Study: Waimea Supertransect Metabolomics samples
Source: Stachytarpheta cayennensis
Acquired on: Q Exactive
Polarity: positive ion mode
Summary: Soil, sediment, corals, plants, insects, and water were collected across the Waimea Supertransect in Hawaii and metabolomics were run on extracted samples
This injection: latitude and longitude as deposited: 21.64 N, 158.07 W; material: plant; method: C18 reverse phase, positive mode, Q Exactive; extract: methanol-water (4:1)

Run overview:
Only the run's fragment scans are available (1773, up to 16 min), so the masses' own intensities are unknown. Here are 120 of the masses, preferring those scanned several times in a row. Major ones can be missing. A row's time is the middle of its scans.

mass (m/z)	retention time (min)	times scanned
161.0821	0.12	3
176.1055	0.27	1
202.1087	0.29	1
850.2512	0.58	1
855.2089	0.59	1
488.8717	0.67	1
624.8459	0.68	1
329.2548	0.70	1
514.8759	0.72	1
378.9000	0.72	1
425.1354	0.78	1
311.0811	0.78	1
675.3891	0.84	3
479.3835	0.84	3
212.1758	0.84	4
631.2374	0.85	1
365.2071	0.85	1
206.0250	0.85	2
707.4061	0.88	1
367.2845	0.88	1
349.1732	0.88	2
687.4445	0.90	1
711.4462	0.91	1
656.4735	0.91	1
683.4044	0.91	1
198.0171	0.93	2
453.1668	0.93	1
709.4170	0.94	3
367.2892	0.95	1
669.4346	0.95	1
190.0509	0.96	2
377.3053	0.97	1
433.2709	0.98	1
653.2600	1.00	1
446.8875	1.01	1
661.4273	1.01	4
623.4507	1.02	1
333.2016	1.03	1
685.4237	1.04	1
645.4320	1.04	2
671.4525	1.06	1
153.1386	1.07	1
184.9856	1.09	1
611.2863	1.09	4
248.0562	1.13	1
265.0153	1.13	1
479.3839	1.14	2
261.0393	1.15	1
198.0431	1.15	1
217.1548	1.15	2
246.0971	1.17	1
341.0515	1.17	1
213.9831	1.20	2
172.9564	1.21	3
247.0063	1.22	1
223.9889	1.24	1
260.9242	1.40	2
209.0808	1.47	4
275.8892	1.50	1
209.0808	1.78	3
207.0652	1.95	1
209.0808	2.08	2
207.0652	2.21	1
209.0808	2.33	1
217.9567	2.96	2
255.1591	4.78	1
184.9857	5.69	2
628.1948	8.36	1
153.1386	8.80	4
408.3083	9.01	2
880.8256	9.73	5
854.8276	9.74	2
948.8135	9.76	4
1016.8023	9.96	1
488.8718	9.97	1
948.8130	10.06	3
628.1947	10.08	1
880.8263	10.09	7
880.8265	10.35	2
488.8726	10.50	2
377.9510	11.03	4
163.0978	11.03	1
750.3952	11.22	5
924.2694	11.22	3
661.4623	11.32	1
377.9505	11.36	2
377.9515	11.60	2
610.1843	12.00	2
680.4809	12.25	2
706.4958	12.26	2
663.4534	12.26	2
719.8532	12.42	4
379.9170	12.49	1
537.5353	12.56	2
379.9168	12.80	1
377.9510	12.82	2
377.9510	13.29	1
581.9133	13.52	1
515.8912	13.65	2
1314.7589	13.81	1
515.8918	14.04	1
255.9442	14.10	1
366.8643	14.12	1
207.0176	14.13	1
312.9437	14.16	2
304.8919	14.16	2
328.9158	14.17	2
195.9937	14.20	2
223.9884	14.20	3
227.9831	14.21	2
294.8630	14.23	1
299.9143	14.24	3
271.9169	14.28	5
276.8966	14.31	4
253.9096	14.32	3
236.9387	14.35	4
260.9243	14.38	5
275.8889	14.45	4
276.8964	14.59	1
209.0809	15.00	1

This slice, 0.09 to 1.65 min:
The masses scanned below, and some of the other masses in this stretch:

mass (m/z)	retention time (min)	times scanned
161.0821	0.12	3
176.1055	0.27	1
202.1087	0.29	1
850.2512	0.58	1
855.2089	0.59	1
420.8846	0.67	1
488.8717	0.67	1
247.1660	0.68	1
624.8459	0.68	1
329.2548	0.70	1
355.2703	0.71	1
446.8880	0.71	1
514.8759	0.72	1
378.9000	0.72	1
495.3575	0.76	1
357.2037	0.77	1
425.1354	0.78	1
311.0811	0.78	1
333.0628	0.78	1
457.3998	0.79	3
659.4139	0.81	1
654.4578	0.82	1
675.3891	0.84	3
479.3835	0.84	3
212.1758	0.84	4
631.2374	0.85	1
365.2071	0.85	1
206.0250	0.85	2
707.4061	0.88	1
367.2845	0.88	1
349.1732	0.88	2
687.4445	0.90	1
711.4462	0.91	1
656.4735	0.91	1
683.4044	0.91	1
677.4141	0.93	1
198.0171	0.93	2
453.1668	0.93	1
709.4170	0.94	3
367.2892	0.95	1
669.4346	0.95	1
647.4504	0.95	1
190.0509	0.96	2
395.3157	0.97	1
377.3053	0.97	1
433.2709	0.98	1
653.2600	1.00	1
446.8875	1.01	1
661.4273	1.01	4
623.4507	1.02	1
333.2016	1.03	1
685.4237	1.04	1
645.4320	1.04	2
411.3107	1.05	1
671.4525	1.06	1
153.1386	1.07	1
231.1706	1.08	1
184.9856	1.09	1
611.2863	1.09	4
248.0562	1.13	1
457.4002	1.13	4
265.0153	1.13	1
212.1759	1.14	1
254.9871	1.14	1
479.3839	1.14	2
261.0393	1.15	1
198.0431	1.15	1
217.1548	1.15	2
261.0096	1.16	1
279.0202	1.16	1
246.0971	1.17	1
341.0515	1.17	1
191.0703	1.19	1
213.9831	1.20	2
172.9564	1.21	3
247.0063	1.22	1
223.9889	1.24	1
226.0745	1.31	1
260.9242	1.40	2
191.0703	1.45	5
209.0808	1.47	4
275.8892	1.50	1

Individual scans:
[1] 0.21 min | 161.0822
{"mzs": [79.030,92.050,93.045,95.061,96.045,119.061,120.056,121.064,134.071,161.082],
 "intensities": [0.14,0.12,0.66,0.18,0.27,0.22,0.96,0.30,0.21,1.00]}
Ion formula C8H9N4+; adduct and structure open. Confidence 1.00.
Annotated peaks: 161.082 = precursor | 134.071 = C7H8N3+ (loss of HCN) | 121.064 = C6H7N3+• | 120.056 = C6H6N3+ (loss of C2H3N) | 119.061 = C7H7N2+ (loss of CH2N2) | 95.061 = C5H7N2+ (loss of C3H2N2) | 93.045 = C5H5N2+ (loss of C3H4N2) | 92.050 = C6H6N+ (loss of C2H3N3) | 79.030 = C4H3N2+ (loss of C4H6N2)

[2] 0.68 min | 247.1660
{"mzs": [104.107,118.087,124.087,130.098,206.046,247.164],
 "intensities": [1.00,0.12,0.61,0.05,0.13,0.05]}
Ion formula C12H19N6+; adduct and structure open. This scan alone may not settle the call. Much of the strong signal is not assigned to this ion.

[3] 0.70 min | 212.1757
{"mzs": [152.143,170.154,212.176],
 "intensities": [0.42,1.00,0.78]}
Ion formula C11H22N3O+; adduct and structure open. Confidence 0.98.
Annotated peaks: 212.176 = precursor | 170.154 = C10H20NO+ (loss of CH2N2) | 152.143 = C10H18N+ (loss of CH4N2O)

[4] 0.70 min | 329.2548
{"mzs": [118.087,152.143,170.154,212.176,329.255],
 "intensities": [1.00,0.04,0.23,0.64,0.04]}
Ranked ion formulas (unconfirmed): C16H33N4O3+, score 0.69. The first would be C16H32N4O3 as [M+H]+. Assuming C16H33N4O3+: assigned product ions: 212.176 C11H22N3O+, 170.154 C10H20NO+, 152.143 C10H18N+, 118.087 C5H12NO2+. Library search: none.

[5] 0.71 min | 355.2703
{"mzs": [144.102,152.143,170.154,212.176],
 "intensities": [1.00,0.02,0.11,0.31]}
Likely formula C18H34N4O3 ([M+H]+, ion C18H35N4O3+). Confidence 0.86.
Annotated peaks: 212.176 = C11H22N3O+ (loss of C7H13NO2) | 170.154 = C10H20NO+ (loss of C8H15N3O2) | 144.102 = C7H14NO2+

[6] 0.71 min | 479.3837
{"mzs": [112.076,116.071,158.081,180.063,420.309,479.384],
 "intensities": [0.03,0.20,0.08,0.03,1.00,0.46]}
Tentative composition C26H52N2NaO4+. This ion alone may not settle the call. Confidence 0.88.
Annotated peaks: 479.384 = precursor | 420.309 = C23H43NNaO4+ (loss of C3H9N) | 158.081 = C7H12NO3+ | 116.071 = C5H10NO2+

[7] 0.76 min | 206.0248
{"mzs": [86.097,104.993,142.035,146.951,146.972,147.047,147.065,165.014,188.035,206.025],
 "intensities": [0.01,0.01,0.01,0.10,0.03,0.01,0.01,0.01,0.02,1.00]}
Likely inorganic or metal-containing ion. This scan alone may not settle the call. Confidence 0.78.

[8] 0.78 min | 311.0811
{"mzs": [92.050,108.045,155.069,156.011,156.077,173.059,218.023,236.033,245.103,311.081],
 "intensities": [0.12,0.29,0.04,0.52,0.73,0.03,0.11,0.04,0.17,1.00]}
[M+H]+, C12H14N4O4S, COc1cc(NS(=O)(=O)c2ccc(N)cc2)nc(OC)n1, Sulfadimethoxine [level 2].
Annotated peaks: 311.081 = precursor | 245.103 = C12H13N4O2+ (loss of H2O2S) | 218.023 = C6H8N3O4S+ (loss of C6H7N) | 156.077 = C6H10N3O2+ (loss of C6H5NO2S) | 156.011 = C6H6NO2S+ (loss of C6H9N3O2) | 108.045 = C6H6NO+ | 92.050 = C6H6N+

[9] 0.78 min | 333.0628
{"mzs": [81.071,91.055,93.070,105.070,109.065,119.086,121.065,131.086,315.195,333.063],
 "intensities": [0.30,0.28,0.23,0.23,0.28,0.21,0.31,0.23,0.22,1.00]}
Elutes with scan 8, and together they fit one molecule, C12H14N4O4S, as [M+H]+ there and [M+Na]+ here. [M+Na]+ of C12H14N4O4S; best candidate, uncertain: Sulfadimethoxine, COc1cc(NS(=O)(=O)c2ccc(N)cc2)nc(OC)n1. Confidence 0.51. Likely class: Benzene and substituted derivatives. This ion alone may not settle the call.
Annotated peaks: 333.063 = precursor | 131.086 = C10H11+ | 121.065 = C8H9O+ | 119.086 = C9H11+ | 109.065 = C7H9O+ | 105.070 = C8H9+ | 93.070 = C7H9+ | 91.055 = C7H7+ | 81.071 = C6H9+

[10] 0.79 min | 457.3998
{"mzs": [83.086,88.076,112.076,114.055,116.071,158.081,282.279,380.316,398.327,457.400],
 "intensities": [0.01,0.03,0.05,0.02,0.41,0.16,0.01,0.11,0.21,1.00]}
Ion formula C26H53N2O4+; adduct and structure open. Confidence 0.99.
Annotated peaks: 457.400 = precursor | 398.327 = C23H44NO4+ (loss of C3H9N) | 380.316 = C23H42NO3+ | 158.081 = C7H12NO3+ | 116.071 = C5H10NO2+ | 112.076 = C6H10NO+ | 88.076 = C4H10NO+

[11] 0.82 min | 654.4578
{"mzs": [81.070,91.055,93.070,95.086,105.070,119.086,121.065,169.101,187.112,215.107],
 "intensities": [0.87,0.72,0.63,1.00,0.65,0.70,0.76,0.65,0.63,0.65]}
Likely formula C36H60O9 ([M+NH4]+, ion C36H64NO9+). This ion alone may not settle the call. Confidence 0.76.
Annotated peaks: 215.107 = C14H15O2+ | 187.112 = C13H15O+ | 169.101 = C13H13+ | 121.065 = C8H9O+ | 119.086 = C9H11+ | 105.070 = C8H9+ | 95.086 = C7H11+ | 93.070 = C7H9+ | 91.055 = C7H7+ | 81.070 = C6H9+

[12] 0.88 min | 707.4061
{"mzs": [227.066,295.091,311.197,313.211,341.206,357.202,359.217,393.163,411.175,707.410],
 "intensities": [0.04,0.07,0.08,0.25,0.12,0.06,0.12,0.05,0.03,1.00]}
No formula scored well. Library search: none.

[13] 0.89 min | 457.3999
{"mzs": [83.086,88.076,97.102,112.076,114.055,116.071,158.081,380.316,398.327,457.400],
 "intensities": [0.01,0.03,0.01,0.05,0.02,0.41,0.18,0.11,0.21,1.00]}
Ion formula C26H53N2O4+; adduct and structure open. Confidence 0.99.
Annotated peaks: 457.400 = precursor | 398.327 = C23H44NO4+ (loss of C3H9N) | 380.316 = C23H42NO3+ | 158.081 = C7H12NO3+ | 116.071 = C5H10NO2+ | 112.076 = C6H10NO+ | 88.076 = C4H10NO+

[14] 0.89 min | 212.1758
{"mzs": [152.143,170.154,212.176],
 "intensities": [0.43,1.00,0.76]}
Ion formula C11H22N3O+; adduct and structure open. Confidence 0.98.
Annotated peaks: 212.176 = precursor | 170.154 = C10H20NO+ (loss of CH2N2) | 152.143 = C10H18N+ (loss of CH4N2O)

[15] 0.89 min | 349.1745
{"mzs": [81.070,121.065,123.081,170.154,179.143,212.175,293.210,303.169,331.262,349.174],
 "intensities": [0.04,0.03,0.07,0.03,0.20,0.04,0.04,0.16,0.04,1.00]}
Mass differences fit CH2O2 to 303.169. No formula scored well. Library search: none.

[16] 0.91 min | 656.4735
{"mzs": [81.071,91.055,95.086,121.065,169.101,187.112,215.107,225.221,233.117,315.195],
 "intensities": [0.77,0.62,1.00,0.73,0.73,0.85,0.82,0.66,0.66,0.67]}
Tentative composition C36H66NO9+. Confidence 0.66.
Annotated peaks: 315.195 = C20H27O3+ | 233.117 = C14H17O3+ | 225.221 = C15H29O+ | 215.107 = C14H15O2+ | 187.112 = C13H15O+ | 169.101 = C13H13+ | 121.065 = C8H9O+ | 95.086 = C7H11+ | 91.055 = C7H7+ | 81.071 = C6H9+

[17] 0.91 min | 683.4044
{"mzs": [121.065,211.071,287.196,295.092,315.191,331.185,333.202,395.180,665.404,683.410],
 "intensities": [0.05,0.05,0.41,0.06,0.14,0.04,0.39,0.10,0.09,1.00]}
No formula scored well. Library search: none.

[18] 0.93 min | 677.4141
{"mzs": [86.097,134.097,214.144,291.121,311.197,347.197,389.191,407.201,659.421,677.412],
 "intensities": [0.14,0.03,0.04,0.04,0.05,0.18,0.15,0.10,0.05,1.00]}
No formula scored well. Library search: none.

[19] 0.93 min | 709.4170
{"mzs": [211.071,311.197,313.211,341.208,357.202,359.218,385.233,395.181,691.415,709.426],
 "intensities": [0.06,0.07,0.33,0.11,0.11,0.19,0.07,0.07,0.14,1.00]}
No formula scored well. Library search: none.

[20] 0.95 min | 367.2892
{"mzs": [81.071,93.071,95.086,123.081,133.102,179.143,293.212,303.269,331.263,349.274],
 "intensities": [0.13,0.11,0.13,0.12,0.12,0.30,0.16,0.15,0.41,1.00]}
No formula scored well. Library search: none.

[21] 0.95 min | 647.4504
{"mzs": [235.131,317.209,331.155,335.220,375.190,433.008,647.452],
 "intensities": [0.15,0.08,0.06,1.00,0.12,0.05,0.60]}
Tentative composition C36H64NaO8+. Confidence 0.80.
Annotated peaks: 647.452 = precursor | 335.220 = C18H32NaO4+ | 331.155 = C19H23O5+ | 317.209 = C18H30NaO3+ | 235.131 = C12H20NaO3+

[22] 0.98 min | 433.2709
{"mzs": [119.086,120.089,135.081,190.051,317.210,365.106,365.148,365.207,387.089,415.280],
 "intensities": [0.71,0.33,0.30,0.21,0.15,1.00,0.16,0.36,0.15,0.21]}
Tentative composition C24H42KO4+. This ion alone may not settle the call.

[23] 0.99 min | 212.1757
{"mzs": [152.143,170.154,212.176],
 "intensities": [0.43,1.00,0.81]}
Likely formula C11H21N3O ([M+H]+, ion C11H22N3O+). Confidence 0.82.
Annotated peaks: 212.176 = precursor | 170.154 = C10H20NO+ (loss of CH2N2) | 152.143 = C10H18N+ (loss of CH4N2O)

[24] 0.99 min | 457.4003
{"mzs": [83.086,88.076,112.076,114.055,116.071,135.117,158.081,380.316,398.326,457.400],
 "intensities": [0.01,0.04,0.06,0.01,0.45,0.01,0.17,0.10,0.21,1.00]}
Ion formula C26H53N2O4+; adduct and structure open. Confidence 0.99.
Annotated peaks: 457.400 = precursor | 398.326 = C23H44NO4+ (loss of C3H9N) | 380.316 = C23H42NO3+ | 158.081 = C7H12NO3+ | 116.071 = C5H10NO2+ | 112.076 = C6H10NO+ | 88.076 = C4H10NO+

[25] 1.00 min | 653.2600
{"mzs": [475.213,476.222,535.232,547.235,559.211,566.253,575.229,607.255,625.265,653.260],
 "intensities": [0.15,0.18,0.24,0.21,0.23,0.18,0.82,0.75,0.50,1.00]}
Tentative composition C35H41O12+. Confidence 0.55.
Annotated peaks: 653.260 = precursor | 625.265 = C34H41O11+ (loss of CO) | 607.255 = C34H39O10+ (loss of CH2O2) | 575.229 = C33H35O9+ (loss of C2H6O3) | 566.253 = C32H38O9+• | 547.235 = C32H35O8+ (loss of C3H6O4) | 476.222 = C29H32O6+• | 475.213 = C29H31O6+ (loss of C6H10O6)

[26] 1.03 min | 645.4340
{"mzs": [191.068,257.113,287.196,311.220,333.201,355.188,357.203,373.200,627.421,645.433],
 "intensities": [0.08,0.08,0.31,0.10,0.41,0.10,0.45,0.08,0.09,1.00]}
No formula scored well. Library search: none.

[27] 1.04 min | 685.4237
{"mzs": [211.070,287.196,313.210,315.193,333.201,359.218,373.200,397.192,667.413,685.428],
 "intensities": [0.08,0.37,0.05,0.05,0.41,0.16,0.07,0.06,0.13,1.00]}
No formula scored well. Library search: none.

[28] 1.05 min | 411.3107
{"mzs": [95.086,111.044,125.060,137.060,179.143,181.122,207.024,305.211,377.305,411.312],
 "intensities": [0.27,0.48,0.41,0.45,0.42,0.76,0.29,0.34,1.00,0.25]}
Likely formula C24H42O5 ([M+H]+, ion C24H43O5+). Confidence 0.80.
Annotated peaks: 411.312 = precursor | 181.122 = C11H17O2+ | 179.143 = C12H19O+ | 137.060 = C8H9O2+ | 125.060 = C7H9O2+ | 111.044 = C6H7O2+ | 95.086 = C7H11+

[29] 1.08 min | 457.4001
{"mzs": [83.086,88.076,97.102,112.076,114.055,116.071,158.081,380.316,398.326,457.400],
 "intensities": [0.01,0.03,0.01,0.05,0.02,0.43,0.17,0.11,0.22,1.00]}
Ion formula C26H53N2O4+; adduct and structure open. Confidence 0.99.
Annotated peaks: 457.400 = precursor | 398.326 = C23H44NO4+ (loss of C3H9N) | 158.081 = C7H12NO3+ | 116.071 = C5H10NO2+ | 112.076 = C6H10NO+ | 88.076 = C4H10NO+

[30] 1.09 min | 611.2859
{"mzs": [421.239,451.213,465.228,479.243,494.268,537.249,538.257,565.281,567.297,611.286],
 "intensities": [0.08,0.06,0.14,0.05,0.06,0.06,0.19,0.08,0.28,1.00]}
Likely formula C35H38N4O6 ([M+H]+, ion C35H39N4O6+). Confidence 0.97.
Structure candidates for C35H38N4O6 [M+H]+, most likely first: CCC1=C(C)C2=NC1=CC1=NC(=C(CC(=O)OC)C3=NC(=CC4=NC(=C2)C(CC)=C4C)C(C)C3CCC(=O)O)C(C(=O)O)=C1C (in silico), p=6% | CCC1c2cc3[nH]c4c(c3C)C(=O)C(C(=O)O)c4c3nc(cc4[nH]c(cc(n2)C1C)c(C(C)=O)c4C)C(C)C3CCC(=O)OC, p=6% | not listed, p=88%
Annotated peaks: 611.286 = precursor | 567.297 = C34H39N4O4+ (loss of CO2) | 538.257 = C32H34N4O4+• | 479.243 = C29H35O6+ (loss of C6H4N4) | 465.228 = C28H33O6+ (loss of C7H6N4) | 451.213 = C27H31O6+ (loss of C8H8N4)

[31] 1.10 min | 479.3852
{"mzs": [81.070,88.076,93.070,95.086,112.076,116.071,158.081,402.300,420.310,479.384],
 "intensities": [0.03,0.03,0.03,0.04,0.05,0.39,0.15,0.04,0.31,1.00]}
Tentative composition C28H51N2O4+. Confidence 0.88.
Annotated peaks: 479.384 = precursor | 158.081 = C7H12NO3+ | 116.071 = C5H10NO2+ | 112.076 = C6H10NO+ | 95.086 = C7H11+ | 93.070 = C7H9+ | 88.076 = C4H10NO+ | 81.070 = C6H9+

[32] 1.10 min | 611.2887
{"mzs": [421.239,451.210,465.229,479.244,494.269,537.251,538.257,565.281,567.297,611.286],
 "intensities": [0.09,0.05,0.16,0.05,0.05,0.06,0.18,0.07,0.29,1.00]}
Likely formula C35H38N4O6 ([M+H]+, ion C35H39N4O6+). Confidence 0.97. Likely class: Tetrapyrroles and derivatives.
Structure candidates for C35H38N4O6 [M+H]+, most likely first: CCC1=C(C)C2=NC1=CC1=NC(=C(CC(=O)OC)C3=NC(=CC4=NC(=C2)C(CC)=C4C)C(C)C3CCC(=O)O)C(C(=O)O)=C1C (in silico), p=6% | CCC1c2cc3[nH]c4c(c3C)C(=O)C(C(=O)O)c4c3nc(cc4[nH]c(cc(n2)C1C)c(C(C)=O)c4C)C(C)C3CCC(=O)OC, p=6% | not listed, p=88%
Annotated peaks: 611.286 = precursor | 567.297 = C34H39N4O4+ (loss of CO2) | 565.281 = C34H37N4O4+ (loss of CH2O2) | 538.257 = C32H34N4O4+• | 537.251 = C32H33N4O4+ (loss of C3H6O2) | 479.244 = C29H35O6+ (loss of C6H4N4) | 451.210 = C25H29N3O5+•

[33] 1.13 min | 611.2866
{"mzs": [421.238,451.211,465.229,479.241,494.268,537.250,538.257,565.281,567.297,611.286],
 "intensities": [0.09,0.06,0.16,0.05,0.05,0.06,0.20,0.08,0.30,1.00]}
Likely formula C35H38N4O6 ([M+H]+, ion C35H39N4O6+). Confidence 0.97.
Structure candidates for C35H38N4O6 [M+H]+, most likely first: CCC1=C(C)C2=NC1=CC1=NC(=C(CC(=O)OC)C3=NC(=CC4=NC(=C2)C(CC)=C4C)C(C)C3CCC(=O)O)C(C(=O)O)=C1C (in silico), p=6% | CCC1c2cc3[nH]c4c(c3C)C(=O)C(C(=O)O)c4c3nc(cc4[nH]c(cc(n2)C1C)c(C(C)=O)c4C)C(C)C3CCC(=O)OC, p=6% | not listed, p=88%
Annotated peaks: 611.286 = precursor | 567.297 = C34H39N4O4+ (loss of CO2) | 565.281 = C34H37N4O4+ (loss of CH2O2) | 538.257 = C32H34N4O4+• | 537.250 = C32H33N4O4+ (loss of C3H6O2) | 479.241 = C27H33N3O5+•

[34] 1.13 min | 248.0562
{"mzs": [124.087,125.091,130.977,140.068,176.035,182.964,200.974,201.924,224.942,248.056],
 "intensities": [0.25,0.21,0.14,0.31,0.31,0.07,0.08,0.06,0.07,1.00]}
No formula scored well. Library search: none.

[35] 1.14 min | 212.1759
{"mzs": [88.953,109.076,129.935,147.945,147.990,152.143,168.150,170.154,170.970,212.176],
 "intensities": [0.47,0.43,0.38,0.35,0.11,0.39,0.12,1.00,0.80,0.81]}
Ion formula C11H22N3O+; adduct and structure open. This scan alone may not settle the call.

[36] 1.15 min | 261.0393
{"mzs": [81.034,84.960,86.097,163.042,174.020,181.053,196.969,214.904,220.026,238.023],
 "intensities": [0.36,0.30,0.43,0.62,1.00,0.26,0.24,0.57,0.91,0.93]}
No formula scored well. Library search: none.

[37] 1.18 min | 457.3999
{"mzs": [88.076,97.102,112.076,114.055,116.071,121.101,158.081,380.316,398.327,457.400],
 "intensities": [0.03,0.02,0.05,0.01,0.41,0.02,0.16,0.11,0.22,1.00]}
Ion formula C26H53N2O4+; adduct and structure open. Confidence 0.99.
Annotated peaks: 457.400 = precursor | 398.327 = C23H44NO4+ (loss of C3H9N) | 380.316 = C23H42NO3+ | 158.081 = C7H12NO3+ | 116.071 = C5H10NO2+ | 112.076 = C6H10NO+ | 88.076 = C4H10NO+

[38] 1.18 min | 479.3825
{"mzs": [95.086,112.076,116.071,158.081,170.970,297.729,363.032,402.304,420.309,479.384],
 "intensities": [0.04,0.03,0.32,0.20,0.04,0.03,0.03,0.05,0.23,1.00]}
Ion formula C26H52N2NaO4+; adduct and structure open. This ion alone may not settle the call. Confidence 0.97.
Annotated peaks: 479.384 = precursor | 420.309 = C23H43NNaO4+ (loss of C3H9N) | 158.081 = C7H12NO3+ | 116.071 = C5H10NO2+ | 112.076 = C6H10NO+ | 95.086 = C7H11+

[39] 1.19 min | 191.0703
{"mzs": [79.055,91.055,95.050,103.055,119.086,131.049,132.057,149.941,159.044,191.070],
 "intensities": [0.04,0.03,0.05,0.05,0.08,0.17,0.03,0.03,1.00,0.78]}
Ion formula C11H11O3+; adduct and structure open. Confidence 1.00.
Annotated peaks: 191.070 = precursor | 159.044 = C10H7O2+ (loss of CH4O) | 131.049 = C9H7O+ (loss of C2H4O2) | 119.086 = C9H11+ (loss of C2O3) | 103.055 = C8H7+ (loss of C3H4O3) | 95.050 = C6H7O+ (loss of C5H4O2)

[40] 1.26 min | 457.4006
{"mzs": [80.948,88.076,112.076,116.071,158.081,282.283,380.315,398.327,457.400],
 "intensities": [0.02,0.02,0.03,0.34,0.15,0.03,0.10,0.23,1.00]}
Ion formula C26H53N2O4+; adduct and structure open. Confidence 0.99.
Annotated peaks: 457.400 = precursor | 398.327 = C23H44NO4+ (loss of C3H9N) | 158.081 = C7H12NO3+ | 116.071 = C5H10NO2+ | 112.076 = C6H10NO+ | 88.076 = C4H10NO+

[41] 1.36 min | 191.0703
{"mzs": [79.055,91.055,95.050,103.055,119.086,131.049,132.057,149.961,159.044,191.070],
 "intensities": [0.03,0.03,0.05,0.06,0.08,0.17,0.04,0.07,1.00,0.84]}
Ion formula C11H11O3+; adduct and structure open. Confidence 1.00.
Annotated peaks: 191.070 = precursor | 159.044 = C10H7O2+ (loss of CH4O) | 131.049 = C9H7O+ (loss of C2H4O2) | 119.086 = C9H11+ (loss of C2O3) | 103.055 = C8H7+ (loss of C3H4O3) | 95.050 = C6H7O+ (loss of C5H4O2)

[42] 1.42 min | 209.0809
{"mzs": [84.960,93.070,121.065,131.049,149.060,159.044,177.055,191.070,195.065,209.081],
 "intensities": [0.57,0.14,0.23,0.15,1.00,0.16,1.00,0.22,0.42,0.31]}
Ion formula C11H13O4+; adduct and structure open. Confidence 1.00.
Annotated peaks: 209.081 = precursor | 195.065 = C10H11O4+ (loss of CH2) | 191.070 = C11H11O3+ (loss of H2O) | 177.055 = C10H9O3+ (loss of CH4O) | 159.044 = C10H7O2+ | 149.060 = C9H9O2+ (loss of C2H4O2) | 131.049 = C9H7O+ (loss of C2H6O3) | 121.065 = C8H9O+ (loss of C3H4O3) | 93.070 = C7H9+ (loss of C4H4O4)

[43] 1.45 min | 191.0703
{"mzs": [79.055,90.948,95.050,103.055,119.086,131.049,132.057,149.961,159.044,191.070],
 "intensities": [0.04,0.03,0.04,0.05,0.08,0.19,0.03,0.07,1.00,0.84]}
Ion formula C11H11O3+; adduct and structure open. Confidence 1.00.
Annotated peaks: 191.070 = precursor | 159.044 = C10H7O2+ (loss of CH4O) | 131.049 = C9H7O+ (loss of C2H4O2) | 119.086 = C9H11+ (loss of C2O3) | 103.055 = C8H7+ (loss of C3H4O3) | 95.050 = C6H7O+ (loss of C5H4O2)

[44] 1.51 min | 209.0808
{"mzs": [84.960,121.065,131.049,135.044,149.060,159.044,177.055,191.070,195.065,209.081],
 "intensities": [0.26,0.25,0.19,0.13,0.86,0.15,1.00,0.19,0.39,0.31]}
Ion formula C11H13O4+; adduct and structure open. Confidence 1.00.
Annotated peaks: 209.081 = precursor | 195.065 = C10H11O4+ (loss of CH2) | 177.055 = C10H9O3+ (loss of CH4O) | 159.044 = C10H7O2+ | 149.060 = C9H9O2+ (loss of C2H4O2) | 135.044 = C8H7O2+ (loss of C3H6O2) | 131.049 = C9H7O+ (loss of C2H6O3) | 121.065 = C8H9O+ (loss of C3H4O3)

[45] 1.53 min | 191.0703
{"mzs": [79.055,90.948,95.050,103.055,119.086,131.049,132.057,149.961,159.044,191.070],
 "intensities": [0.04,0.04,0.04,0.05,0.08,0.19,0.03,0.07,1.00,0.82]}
Ion formula C11H11O3+; adduct and structure open. Confidence 1.00.
Annotated peaks: 191.070 = precursor | 159.044 = C10H7O2+ (loss of CH4O) | 131.049 = C9H7O+ (loss of C2H4O2) | 119.086 = C9H11+ (loss of C2O3) | 103.055 = C8H7+ (loss of C3H4O3) | 95.050 = C6H7O+ (loss of C5H4O2)

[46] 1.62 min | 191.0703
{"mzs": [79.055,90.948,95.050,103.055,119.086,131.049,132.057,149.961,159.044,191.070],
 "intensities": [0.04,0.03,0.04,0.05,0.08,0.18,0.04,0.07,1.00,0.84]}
Ion formula C11H11O3+; adduct and structure open. Confidence 1.00.
Annotated peaks: 191.070 = precursor | 159.044 = C10H7O2+ (loss of CH4O) | 131.049 = C9H7O+ (loss of C2H4O2) | 119.086 = C9H11+ (loss of C2O3) | 103.055 = C8H7+ (loss of C3H4O3)

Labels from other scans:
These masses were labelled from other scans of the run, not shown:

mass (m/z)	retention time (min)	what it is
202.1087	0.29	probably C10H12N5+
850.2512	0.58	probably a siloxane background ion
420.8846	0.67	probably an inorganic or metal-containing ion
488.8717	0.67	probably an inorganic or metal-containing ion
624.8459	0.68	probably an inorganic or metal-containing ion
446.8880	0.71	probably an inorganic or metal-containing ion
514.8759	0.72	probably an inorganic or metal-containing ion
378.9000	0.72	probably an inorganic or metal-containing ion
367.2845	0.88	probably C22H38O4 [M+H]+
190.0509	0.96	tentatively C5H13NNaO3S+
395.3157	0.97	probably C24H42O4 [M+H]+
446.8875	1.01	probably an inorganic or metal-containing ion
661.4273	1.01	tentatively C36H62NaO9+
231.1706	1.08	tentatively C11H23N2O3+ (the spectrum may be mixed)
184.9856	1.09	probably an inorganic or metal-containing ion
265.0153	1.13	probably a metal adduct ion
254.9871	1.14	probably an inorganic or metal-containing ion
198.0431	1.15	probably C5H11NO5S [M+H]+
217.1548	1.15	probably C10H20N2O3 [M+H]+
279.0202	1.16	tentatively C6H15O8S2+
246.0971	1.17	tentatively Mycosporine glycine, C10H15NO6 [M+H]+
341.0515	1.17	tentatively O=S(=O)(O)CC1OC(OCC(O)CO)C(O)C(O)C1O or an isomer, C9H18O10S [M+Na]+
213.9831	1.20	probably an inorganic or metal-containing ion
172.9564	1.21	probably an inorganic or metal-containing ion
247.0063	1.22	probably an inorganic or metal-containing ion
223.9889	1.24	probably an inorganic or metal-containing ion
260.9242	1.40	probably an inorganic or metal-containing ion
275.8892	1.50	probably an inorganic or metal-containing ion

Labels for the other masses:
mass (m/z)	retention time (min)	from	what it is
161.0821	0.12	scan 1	C8H9N4+
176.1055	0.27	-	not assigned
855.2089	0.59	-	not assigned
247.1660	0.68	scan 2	probably C12H19N6+ (the spectrum may be mixed)
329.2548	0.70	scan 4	not assigned
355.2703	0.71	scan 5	probably C18H34N4O3 [M+H]+
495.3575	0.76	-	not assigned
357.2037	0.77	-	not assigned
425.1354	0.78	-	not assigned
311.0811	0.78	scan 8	putatively Sulfadimethoxine, C12H14N4O4S [M+H]+, often an added standard
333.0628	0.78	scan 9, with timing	probably [M+Na]+ of the molecule that gives 311.0811 (putatively Sulfadimethoxine), often an added standard
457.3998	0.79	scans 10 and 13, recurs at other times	C26H53N2O4+ (perhaps background, or a peak's tail)
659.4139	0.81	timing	probably [M+Na]+ of the molecule that gives 654.4578 (C36H60O9)
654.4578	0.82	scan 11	probably C36H60O9 [M+NH4]+
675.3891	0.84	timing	probably [M+K]+ of the molecule that gives 654.4578 (C36H60O9)
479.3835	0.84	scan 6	tentatively C26H52N2NaO4+
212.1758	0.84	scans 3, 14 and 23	probably C11H21N3O [M+H]+
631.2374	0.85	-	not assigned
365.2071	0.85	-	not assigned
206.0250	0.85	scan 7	probably an inorganic or metal-containing ion
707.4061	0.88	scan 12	not assigned
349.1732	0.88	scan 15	not assigned
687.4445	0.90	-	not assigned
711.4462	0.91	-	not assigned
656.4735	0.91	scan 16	tentatively C36H66NO9+
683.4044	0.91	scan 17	not assigned
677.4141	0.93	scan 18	not assigned
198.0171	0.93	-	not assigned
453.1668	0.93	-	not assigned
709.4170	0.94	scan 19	not assigned
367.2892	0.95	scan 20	not assigned
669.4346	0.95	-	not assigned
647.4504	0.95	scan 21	tentatively C36H64NaO8+
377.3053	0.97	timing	probably [M+H-H2O]+ of the molecule that gives 395.3157 (C24H42O4)
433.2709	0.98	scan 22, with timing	probably [M+K]+ of the molecule that gives 395.3157 (C24H42O4)
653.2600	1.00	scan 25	tentatively C35H41O12+
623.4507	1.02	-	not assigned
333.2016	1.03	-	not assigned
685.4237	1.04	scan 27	not assigned
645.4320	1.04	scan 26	not assigned
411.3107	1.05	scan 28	probably C24H42O5 [M+H]+
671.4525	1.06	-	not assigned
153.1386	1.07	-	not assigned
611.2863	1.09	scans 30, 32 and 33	probably C35H38N4O6 [M+H]+
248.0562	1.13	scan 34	not assigned
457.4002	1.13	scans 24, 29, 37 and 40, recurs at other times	C26H53N2O4+ (perhaps background, or a peak's tail)
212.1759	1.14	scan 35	probably C11H22N3O+
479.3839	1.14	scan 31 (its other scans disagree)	tentatively C28H51N2O4+
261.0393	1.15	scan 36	not assigned
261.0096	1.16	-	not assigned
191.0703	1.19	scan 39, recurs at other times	C11H11O3+ (perhaps background, or a peak's tail)
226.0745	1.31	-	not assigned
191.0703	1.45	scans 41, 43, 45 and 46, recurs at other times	C11H11O3+ (perhaps background, or a peak's tail)
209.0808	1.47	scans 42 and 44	C11H13O4+

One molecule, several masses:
- At 0.78 min, 2 masses probably come from one molecule, putatively Sulfadimethoxine (C12H14N4O4S), often an added standard: 311.0811 [M+H]+ and 333.0628 [M+Na]+.
- At 0.82 min, 3 masses probably come from one molecule, C36H60O9: 654.4578 [M+NH4]+, 659.4139 [M+Na]+ and 675.3891 [M+K]+.
- At 0.97 min, 3 masses probably come from one molecule, C24H42O4: 395.3157 [M+H]+, 433.2709 [M+K]+ and 377.3053 [M+H-H2O]+.